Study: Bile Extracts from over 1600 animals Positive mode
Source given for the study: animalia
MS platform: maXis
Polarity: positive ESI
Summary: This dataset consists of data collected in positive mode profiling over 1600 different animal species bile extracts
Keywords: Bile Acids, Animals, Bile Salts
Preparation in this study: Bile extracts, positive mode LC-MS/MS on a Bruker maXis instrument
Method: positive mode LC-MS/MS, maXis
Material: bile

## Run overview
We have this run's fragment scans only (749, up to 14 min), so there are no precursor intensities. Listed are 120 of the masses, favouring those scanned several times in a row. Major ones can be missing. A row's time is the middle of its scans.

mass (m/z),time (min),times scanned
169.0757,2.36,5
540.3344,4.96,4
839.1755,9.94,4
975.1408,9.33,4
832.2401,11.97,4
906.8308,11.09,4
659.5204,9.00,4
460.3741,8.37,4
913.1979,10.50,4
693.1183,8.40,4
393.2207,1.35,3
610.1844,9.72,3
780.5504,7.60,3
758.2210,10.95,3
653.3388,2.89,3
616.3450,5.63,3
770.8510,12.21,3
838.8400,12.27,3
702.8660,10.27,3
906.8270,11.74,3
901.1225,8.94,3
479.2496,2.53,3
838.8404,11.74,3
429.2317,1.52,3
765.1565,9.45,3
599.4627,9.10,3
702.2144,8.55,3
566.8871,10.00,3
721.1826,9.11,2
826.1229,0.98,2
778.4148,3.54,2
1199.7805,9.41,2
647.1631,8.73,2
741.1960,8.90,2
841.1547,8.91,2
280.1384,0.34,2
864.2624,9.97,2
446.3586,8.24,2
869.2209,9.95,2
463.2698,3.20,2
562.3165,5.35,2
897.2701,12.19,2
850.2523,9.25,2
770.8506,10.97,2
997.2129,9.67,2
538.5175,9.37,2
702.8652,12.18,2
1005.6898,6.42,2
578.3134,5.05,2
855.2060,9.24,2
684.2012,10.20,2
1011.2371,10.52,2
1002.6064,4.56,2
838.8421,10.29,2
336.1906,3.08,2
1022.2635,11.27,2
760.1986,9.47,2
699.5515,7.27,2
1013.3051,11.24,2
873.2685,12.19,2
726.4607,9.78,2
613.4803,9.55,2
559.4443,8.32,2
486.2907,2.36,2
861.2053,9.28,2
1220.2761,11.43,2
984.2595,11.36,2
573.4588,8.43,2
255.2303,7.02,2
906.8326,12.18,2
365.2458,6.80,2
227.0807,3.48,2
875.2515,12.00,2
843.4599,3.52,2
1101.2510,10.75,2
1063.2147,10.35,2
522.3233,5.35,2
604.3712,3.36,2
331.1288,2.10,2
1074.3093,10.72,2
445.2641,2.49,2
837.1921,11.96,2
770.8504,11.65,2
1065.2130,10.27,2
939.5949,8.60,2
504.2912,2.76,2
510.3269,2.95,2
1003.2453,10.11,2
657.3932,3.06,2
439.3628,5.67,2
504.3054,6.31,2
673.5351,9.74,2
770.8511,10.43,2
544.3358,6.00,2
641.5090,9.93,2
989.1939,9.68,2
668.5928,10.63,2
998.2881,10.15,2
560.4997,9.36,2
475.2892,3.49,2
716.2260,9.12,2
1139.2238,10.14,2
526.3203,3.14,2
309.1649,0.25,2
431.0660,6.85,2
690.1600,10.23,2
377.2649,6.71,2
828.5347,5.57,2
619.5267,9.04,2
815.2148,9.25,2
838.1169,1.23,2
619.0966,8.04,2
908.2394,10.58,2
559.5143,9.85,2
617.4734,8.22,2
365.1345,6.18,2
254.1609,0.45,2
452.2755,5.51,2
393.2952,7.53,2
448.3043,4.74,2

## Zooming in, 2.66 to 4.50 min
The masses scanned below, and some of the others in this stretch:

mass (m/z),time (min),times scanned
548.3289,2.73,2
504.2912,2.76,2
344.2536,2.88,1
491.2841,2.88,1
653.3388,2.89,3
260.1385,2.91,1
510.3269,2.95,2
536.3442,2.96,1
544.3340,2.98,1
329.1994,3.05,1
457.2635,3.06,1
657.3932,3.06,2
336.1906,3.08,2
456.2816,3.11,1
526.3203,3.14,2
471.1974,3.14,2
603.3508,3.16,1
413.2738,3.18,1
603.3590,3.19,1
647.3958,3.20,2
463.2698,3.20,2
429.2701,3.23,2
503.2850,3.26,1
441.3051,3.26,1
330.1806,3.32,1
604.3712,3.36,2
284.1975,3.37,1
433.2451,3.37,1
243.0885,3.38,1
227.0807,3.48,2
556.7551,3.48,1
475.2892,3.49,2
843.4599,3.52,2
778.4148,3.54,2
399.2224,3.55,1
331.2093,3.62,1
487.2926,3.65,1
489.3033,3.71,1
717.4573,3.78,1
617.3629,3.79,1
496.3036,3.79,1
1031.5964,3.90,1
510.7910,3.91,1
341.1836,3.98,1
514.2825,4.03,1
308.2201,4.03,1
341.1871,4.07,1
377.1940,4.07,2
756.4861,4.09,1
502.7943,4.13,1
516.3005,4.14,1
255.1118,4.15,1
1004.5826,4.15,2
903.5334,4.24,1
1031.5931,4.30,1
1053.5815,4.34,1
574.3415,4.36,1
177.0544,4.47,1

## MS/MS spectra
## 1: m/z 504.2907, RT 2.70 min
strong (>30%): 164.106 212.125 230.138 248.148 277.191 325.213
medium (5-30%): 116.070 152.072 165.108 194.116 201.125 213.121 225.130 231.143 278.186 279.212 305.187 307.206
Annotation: C23H42N3O9+; most likely C23H41N3O9 as [M+H]+. No structure assigned. A better scan would help confirm this.
Fragment ions: 116.070: C5H10NO2+; 164.106: C10H14NO+; 194.116: C11H16NO2+; 212.125: C6H18N3O5+; 213.121: C10H17N2O3+; 230.138: C11H20NO4+; 248.148: C11H22NO5+; 278.186: C15H24N3O2+; 279.212: C21H27+; 307.206: C22H27O+

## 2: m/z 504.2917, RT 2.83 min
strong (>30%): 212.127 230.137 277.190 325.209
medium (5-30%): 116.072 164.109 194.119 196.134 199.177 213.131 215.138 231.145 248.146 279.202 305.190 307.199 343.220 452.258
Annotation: C23H42N3O9+; most likely C23H41N3O9 as [M+H]+. No structure assigned.
Structure candidates for C23H41N3O9 [M+H]+, most likely first: CC(C)CC(NCC(=O)C(O)C(O)C(O)CO)C(=O)NC(CC(C)C)C(=O)N1CCCC1C(=O)O (in silico), p=0.12; other, p=0.88
Fragment ions: 116.072: C5H10NO2+; 194.119: C11H16NO2+; 196.134: C11H18NO2+; 212.127: C11H18NO3+; 215.138: C10H19N2O3+; 230.137: C11H20NO4+; 277.190: C16H25N2O2+; 307.199: C17H27N2O3+; 325.209: C17H29N2O4+; 343.220: C17H31N2O5+; 452.258: C19H38N3O9+ (loss of C4H4)

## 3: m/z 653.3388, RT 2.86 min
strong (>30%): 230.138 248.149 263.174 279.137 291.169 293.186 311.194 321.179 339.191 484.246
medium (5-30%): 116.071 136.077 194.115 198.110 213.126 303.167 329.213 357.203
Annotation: Fragments with one fitting formula: 116.071 C5H10NO2+. Formula: undetermined. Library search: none.

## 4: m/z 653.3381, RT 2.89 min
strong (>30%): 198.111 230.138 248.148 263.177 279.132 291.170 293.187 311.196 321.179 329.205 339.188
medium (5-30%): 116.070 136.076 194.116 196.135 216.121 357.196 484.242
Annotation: Fragments with one fitting formula: 116.070 C5H10NO2+. Formula: undetermined. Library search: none.

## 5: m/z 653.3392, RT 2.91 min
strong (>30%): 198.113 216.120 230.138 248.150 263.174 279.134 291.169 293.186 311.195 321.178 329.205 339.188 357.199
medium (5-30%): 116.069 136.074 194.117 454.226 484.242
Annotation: Fragments with one fitting formula: 116.069 C5H10NO2+. Formula: undetermined. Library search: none.

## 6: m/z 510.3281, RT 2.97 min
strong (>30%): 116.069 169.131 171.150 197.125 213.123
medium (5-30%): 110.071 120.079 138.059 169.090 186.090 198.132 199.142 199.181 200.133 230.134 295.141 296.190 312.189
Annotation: Fragments with one fitting formula: 171.150 C9H19N2O+, 116.069 C5H10NO2+. Formula: undetermined. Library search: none.

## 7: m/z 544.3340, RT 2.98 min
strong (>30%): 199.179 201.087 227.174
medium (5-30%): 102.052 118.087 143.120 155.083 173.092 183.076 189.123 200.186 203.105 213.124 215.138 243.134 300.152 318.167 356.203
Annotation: Fragments with one fitting formula: 118.087 C5H12NO2+. Formula: undetermined. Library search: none.

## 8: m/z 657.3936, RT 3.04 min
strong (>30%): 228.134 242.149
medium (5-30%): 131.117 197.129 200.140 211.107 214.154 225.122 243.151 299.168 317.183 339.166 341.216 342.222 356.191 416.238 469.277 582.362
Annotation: Tentative formulas, best first: C33H57N2O11+ 0.15. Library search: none.

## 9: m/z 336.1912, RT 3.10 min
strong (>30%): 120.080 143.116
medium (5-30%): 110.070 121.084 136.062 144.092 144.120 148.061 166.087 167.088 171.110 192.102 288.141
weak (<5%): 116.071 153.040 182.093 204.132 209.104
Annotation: C17H26N3O4+; most likely C17H25N3O4 as [M+H]+. No structure assigned.
Structure candidates for C17H25N3O4 [M+H]+, most likely first: Gly-Leu-Phe, CC(C)CC(NC(=O)CN)C(=O)NC(Cc1ccccc1)C(=O)O, p=0.10; Val-Ala-Phe, CC(NC(=O)C(N)C(C)C)C(=O)NC(Cc1ccccc1)C(=O)O, p=0.08; Ala-Val-Phe, CC(N)C(=O)NC(C(=O)NC(Cc1ccccc1)C(=O)O)C(C)C, p=0.04; Leu-Gly-Phe, CC(C)CC(N)C(=O)NCC(=O)NC(Cc1ccccc1)C(=O)O, p=0.04; other, p=0.74
Fragment ions: 110.070: C5H8N3+; 116.071: C5H10NO2+; 120.080: C8H10N+; 143.116: C7H15N2O+; 148.061: C5H10NO4+; 166.087: C9H12NO2+; 182.093: C8H12N3O2+; 192.102: C11H14NO2+; 204.132: C8H18N3O3+

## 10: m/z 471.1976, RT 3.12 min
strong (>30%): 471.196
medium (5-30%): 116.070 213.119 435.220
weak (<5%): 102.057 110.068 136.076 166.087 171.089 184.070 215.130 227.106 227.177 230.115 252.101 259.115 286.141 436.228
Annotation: Losses from the precursor: HCl to 435.220. Fragments with one fitting formula: 116.070 C5H10NO2+. Formula: undetermined. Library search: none.

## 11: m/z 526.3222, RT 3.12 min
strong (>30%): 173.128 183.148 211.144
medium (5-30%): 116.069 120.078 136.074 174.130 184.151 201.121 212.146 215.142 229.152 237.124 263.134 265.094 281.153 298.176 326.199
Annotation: C25H44N5O7+; most likely C25H43N5O7 as [M+H]+. No structure assigned. A better scan would help confirm this.
Fragment ions: 173.128: C8H17N2O2+; 183.148: C10H19N2O+; 211.144: C11H19N2O2+; 215.142: C15H19O+; 237.124: C12H17N2O3+; 263.134: C9H19N4O5+; 281.153: C19H21O2+; 298.176: C14H24N3O4+; 326.199: C11H28N5O6+

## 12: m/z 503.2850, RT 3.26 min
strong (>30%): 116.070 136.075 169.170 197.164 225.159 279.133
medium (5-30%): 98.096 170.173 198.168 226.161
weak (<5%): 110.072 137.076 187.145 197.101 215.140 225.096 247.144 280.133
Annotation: Fragments with one fitting formula: 169.170 C10H21N2+, 116.070 C5H10NO2+, 98.096 C6H12N+. Formula: undetermined. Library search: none.

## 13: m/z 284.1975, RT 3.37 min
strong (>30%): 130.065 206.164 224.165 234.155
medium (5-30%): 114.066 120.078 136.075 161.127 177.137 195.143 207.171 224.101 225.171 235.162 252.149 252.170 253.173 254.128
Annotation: Tentative composition C14H26N3O3+. A better scan would help confirm this.
Fragment ions: 114.066: C4H8N3O+; 130.065: C9H8N+; 136.075: C8H10NO+; 161.127: C7H17N2O2+; 177.137: C11H17N2+; 206.164: C12H20N3+ (loss of C2H6O3); 207.171: C9H23N2O3+ (loss of C5H3N); 224.165: C13H22NO2+ (loss of CH4N2O); 252.170: C13H22N3O2+ (loss of CH4O)

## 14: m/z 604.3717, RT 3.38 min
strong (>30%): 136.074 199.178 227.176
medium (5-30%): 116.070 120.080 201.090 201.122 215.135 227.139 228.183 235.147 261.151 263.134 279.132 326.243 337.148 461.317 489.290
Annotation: [M+H]+ of C31H49N5O7; a weak lead is CC(C)CC(NC(=O)C(NC(=O)C(N)Cc1ccc(O)cc1)C(C)C)C(=O)NC(CC(C)C)C(=O)N1CCCC1C(=O)O or something close to it. A better scan would help confirm this.
Fragment ions: 116.070: C5H10NO2+; 120.080: C8H10N+; 136.074: C8H10NO+; 201.090: C13H13O2+; 201.122: C9H17N2O3+; 227.139: C11H19N2O3+; 227.176: C12H23N2O2+; 235.147: C18H19+; 263.134: C9H19N4O5+; 337.148: C15H21N4O5+; 489.290: C27H41N2O6+

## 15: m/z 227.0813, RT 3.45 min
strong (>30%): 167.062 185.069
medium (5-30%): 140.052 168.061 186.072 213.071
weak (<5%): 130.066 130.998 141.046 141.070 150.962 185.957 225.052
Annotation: Composition C13H11N2O2+; not identified further. A better scan would help confirm this.

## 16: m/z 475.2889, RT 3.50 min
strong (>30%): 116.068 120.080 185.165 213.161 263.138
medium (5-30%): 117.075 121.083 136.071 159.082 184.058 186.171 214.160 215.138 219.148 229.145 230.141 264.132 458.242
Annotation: C25H39N4O5+; most likely C25H38N4O5 as [M+H]+. No structure assigned.
Structure candidates for C25H38N4O5 [M+H]+, most likely first: CC(C)CC(N)C(=O)NC(C(=O)NC(Cc1ccccc1)C(=O)N1CCCC1C(=O)O)C(C)C (in silico), p=0.06; CCC(C)C(N)C(=O)NC(C(=O)NC(Cc1ccccc1)C(=O)N1CCCC1C(=O)O)C(C)C (in silico), p=0.04; other, p=0.90
Fragment ions: 120.080: C8H10N+; 136.071: C3H10N3O3+; 185.165: C10H21N2O+; 214.160: C15H20N+; 215.138: C10H19N2O3+; 219.148: C13H19N2O+; 263.138: C14H19N2O3+; 264.132: C13H18N3O3+

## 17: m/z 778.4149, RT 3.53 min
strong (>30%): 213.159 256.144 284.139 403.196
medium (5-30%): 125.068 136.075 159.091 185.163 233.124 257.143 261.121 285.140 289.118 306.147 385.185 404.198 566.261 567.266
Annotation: [M+H]+ of C40H55N7O9; a weak lead is CCC(C)C(N)C(=O)NC(C(=O)NC(Cc1ccc(O)cc1)C(=O)N1CCCC1C(=O)NC(Cc1c[nH]c2ccccc12)C(=O)NC(C(=O)O)C(C)O)C(C)C or something close to it.
Structure candidates for C40H55N7O9 [M+H]+, most likely first: CCC(C)C(N)C(=O)NC(C(=O)NC(Cc1ccc(O)cc1)C(=O)N1CCCC1C(=O)NC(Cc1c[nH]c2ccccc12)C(=O)NC(C(=O)O)C(C)O)C(C)C, p=0.23; other, p=0.77
Fragment ions: 136.075: C8H10NO+; 159.091: C10H11N2+; 185.163: C10H21N2O+; 213.159: C11H21N2O2+; 233.124: C8H17N4O4+; 256.144: C15H18N3O+; 257.143: C7H21N4O6+; 284.139: C16H18N3O2+

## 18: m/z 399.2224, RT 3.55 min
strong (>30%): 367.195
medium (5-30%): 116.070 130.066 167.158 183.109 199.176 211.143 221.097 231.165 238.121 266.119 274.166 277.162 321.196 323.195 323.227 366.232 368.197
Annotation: Losses from the precursor: CH4O to 367.195. Fragments with one fitting formula: 116.070 C5H10NO2+. Formula: undetermined. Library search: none.

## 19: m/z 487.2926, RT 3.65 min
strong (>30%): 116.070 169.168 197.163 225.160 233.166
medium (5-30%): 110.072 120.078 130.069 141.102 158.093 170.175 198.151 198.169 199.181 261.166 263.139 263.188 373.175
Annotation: Fragments with one fitting formula: 169.168 C10H21N2+, 116.070 C5H10NO2+. Formula: undetermined. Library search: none.

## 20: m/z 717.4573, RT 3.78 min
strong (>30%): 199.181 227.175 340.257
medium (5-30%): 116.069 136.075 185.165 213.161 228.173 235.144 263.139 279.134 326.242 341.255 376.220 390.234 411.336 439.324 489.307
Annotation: C37H61N6O8+; most likely C37H60N6O8 as [M+H]+. No structure assigned. Likely class: Carboxylic acids and derivatives.
Fragment ions: 116.069: C5H10NO2+; 136.075: C8H10NO+; 185.165: C10H21N2O+; 199.181: C11H23N2O+; 227.175: C12H23N2O2+; 228.173: C16H22N+; 235.144: C13H19N2O2+; 263.139: C14H19N2O3+

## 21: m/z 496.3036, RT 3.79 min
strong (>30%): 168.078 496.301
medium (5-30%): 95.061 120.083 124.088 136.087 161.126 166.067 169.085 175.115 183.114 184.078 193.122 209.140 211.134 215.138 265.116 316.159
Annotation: Fragments with one fitting formula: 95.061 C5H7N2+. Formula: undetermined. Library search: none.

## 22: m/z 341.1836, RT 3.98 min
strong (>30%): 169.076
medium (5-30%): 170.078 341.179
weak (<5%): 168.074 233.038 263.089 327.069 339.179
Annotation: Composition C20H25N2O3+; not identified further.
Fragment ions: 169.076: C11H9N2+

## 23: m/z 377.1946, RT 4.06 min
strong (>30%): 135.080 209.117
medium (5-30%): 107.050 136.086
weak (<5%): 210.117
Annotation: [M+H]+ of C21H28O6, probably Bisphenol A bis(2,3-dihydroxypropyl) ether, CC(C)(c1ccc(OCC(O)CO)cc1)c1ccc(OCC(O)CO)cc1.
Structure candidates for C21H28O6 [M+H]+, most likely first: Bisphenol A bis(2,3-dihydroxypropyl) ether, CC(C)(c1ccc(OCC(O)CO)cc1)c1ccc(OCC(O)CO)cc1, p=0.85; other, p=0.15
Fragment ions: 107.050: C7H7O+; 135.080: C9H11O+; 209.117: C12H17O3+ from *C(C)(C)c1ccc(OCC(O)CO)cc1

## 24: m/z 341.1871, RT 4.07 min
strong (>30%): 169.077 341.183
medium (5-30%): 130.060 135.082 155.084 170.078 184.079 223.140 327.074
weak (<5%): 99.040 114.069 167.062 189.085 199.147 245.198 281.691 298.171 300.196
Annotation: Tentative composition C20H25N2O3+. A better scan would help confirm this.
Fragment ions: 135.082: C9H11O+; 155.084: C12H11+; 169.077: C11H9N2+; 199.147: C15H19+; 341.183: C20H25N2O3+ (precursor)

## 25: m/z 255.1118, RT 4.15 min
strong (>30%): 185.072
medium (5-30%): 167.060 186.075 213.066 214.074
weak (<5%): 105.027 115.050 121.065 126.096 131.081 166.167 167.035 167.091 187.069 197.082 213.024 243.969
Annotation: C15H15N2O2+; most likely C15H14N2O2 as [M+H]+. No structure assigned.
Fragment ions: 167.060: C11H7N2+ (loss of C4H8O2); 185.072: C11H9N2O+ (loss of C4H6O); 213.066: C12H9N2O2+ (loss of C3H6)

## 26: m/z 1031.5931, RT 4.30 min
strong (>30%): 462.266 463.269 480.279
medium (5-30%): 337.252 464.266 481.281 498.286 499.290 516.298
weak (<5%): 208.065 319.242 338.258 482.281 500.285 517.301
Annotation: Composition C52H91N2O14S2+; not identified further.

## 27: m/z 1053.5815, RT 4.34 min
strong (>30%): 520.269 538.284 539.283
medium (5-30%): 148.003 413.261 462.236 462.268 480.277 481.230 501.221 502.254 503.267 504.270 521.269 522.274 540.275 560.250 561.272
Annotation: Composition C52H90N2NaO14S2+; not identified further. A better scan would help confirm this. Much of the strong signal is not assigned to this ion.

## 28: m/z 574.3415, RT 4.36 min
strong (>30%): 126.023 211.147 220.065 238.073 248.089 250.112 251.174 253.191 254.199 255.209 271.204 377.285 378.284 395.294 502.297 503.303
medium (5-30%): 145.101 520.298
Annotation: [M+H]+ of C29H51NO8S; probably CC(CCC(O)C(C)C(=O)NCCS(=O)(=O)O)C1CCC2C3C(O)CC4CC(O)CCC4(C)C3CC(O)C12C or a near isomer.
Fragment ions: 126.023: C2H8NO3S+; 145.101: C11H13+; 211.147: C16H19+; 220.065: C8H14NO4S+; 238.073: C8H16NO5S+; 250.112: C10H20NO4S+; 253.191: C19H25+; 255.209: C19H27+; 271.204: C19H27O+; 502.297: C29H44NO4S+; 503.303: C26H47O7S+ (loss of C3H5NO); 520.298: C25H46NO8S+ (loss of C4H6)

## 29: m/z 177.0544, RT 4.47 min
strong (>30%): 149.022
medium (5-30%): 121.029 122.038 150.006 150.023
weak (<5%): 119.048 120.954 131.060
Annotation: Tentatively Monoethyl phthalate, CCOC(=O)c1ccccc1C(=O)O (C10H10O4, [M+H-H2O]+).
Structure candidates for C10H10O4 [M+H-H2O]+, most likely first: Monoethyl phthalate, CCOC(=O)c1ccccc1C(=O)O, p=0.59; other, p=0.41
Fragment ions: 121.029: C7H5O2+ (loss of C3H4O); 149.022: C8H5O3+ (loss of C2H4)

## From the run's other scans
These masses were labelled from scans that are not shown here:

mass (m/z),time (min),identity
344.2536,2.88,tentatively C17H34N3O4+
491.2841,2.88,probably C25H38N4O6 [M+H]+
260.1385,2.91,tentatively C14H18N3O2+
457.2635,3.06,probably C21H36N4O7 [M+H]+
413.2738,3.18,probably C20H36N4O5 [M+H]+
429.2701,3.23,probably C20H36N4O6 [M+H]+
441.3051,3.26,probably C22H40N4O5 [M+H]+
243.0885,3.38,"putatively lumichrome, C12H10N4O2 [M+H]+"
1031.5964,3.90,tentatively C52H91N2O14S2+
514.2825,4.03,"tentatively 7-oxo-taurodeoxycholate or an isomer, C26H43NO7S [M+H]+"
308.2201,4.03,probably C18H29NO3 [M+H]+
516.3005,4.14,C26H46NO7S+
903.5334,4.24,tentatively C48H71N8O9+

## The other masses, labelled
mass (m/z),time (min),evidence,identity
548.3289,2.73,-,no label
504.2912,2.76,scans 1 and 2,probably C23H41N3O9 [M+H]+
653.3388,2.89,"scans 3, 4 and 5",no label
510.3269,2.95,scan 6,no label
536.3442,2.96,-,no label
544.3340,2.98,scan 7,no label
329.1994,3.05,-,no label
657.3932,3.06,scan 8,no label
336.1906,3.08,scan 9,probably C17H25N3O4 [M+H]+
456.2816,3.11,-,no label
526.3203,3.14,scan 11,probably C25H43N5O7 [M+H]+
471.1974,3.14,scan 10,no label
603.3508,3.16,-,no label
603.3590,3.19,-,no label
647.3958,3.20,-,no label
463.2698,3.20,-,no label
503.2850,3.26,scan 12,no label
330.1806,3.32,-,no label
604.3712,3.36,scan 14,"tentatively CC(C)CC(NC(=O)C(NC(=O)C(N)Cc1ccc(O)cc1)C(C)C)C(=O)NC(CC(C)C)C(=O)N1CCCC1C(=O)O or an isomer, C31H49N5O7 [M+H]+"
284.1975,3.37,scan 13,tentatively C14H26N3O3+
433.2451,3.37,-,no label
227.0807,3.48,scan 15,probably C13H11N2O2+
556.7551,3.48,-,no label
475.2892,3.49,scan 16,probably C25H38N4O5 [M+H]+
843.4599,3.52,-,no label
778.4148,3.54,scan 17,"tentatively CCC(C)C(N)C(=O)NC(C(=O)NC(Cc1ccc(O)cc1)C(=O)N1CCCC1C(=O)NC(Cc1c[nH]c2ccccc12)C(=O)NC(C(=O)O)C(C)O)C(C)C or an isomer, C40H55N7O9 [M+H]+"
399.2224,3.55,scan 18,no label
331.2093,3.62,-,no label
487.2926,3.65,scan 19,no label
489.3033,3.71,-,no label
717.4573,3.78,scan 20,probably C37H60N6O8 [M+H]+
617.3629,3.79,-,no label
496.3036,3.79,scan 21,no label
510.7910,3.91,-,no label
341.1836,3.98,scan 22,C20H25N2O3+
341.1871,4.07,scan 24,tentatively C20H25N2O3+
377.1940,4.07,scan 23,"likely Bisphenol A bis(2,3-dihydroxypropyl) ether, C21H28O6 [M+H]+, usually a lab contaminant"
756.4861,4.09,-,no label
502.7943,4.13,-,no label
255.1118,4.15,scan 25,probably C15H14N2O2 [M+H]+
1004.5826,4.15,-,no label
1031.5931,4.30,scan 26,C52H91N2O14S2+
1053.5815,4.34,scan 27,probably C52H90N2NaO14S2+ (the spectrum may be mixed)
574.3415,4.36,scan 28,"likely CC(CCC(O)C(C)C(=O)NCCS(=O)(=O)O)C1CCC2C3C(O)CC4CC(O)CCC4(C)C3CC(O)C12C or an isomer, C29H51NO8S [M+H]+"
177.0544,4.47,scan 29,"tentatively Monoethyl phthalate, C10H10O4 [M+H-H2O]+, usually a lab contaminant"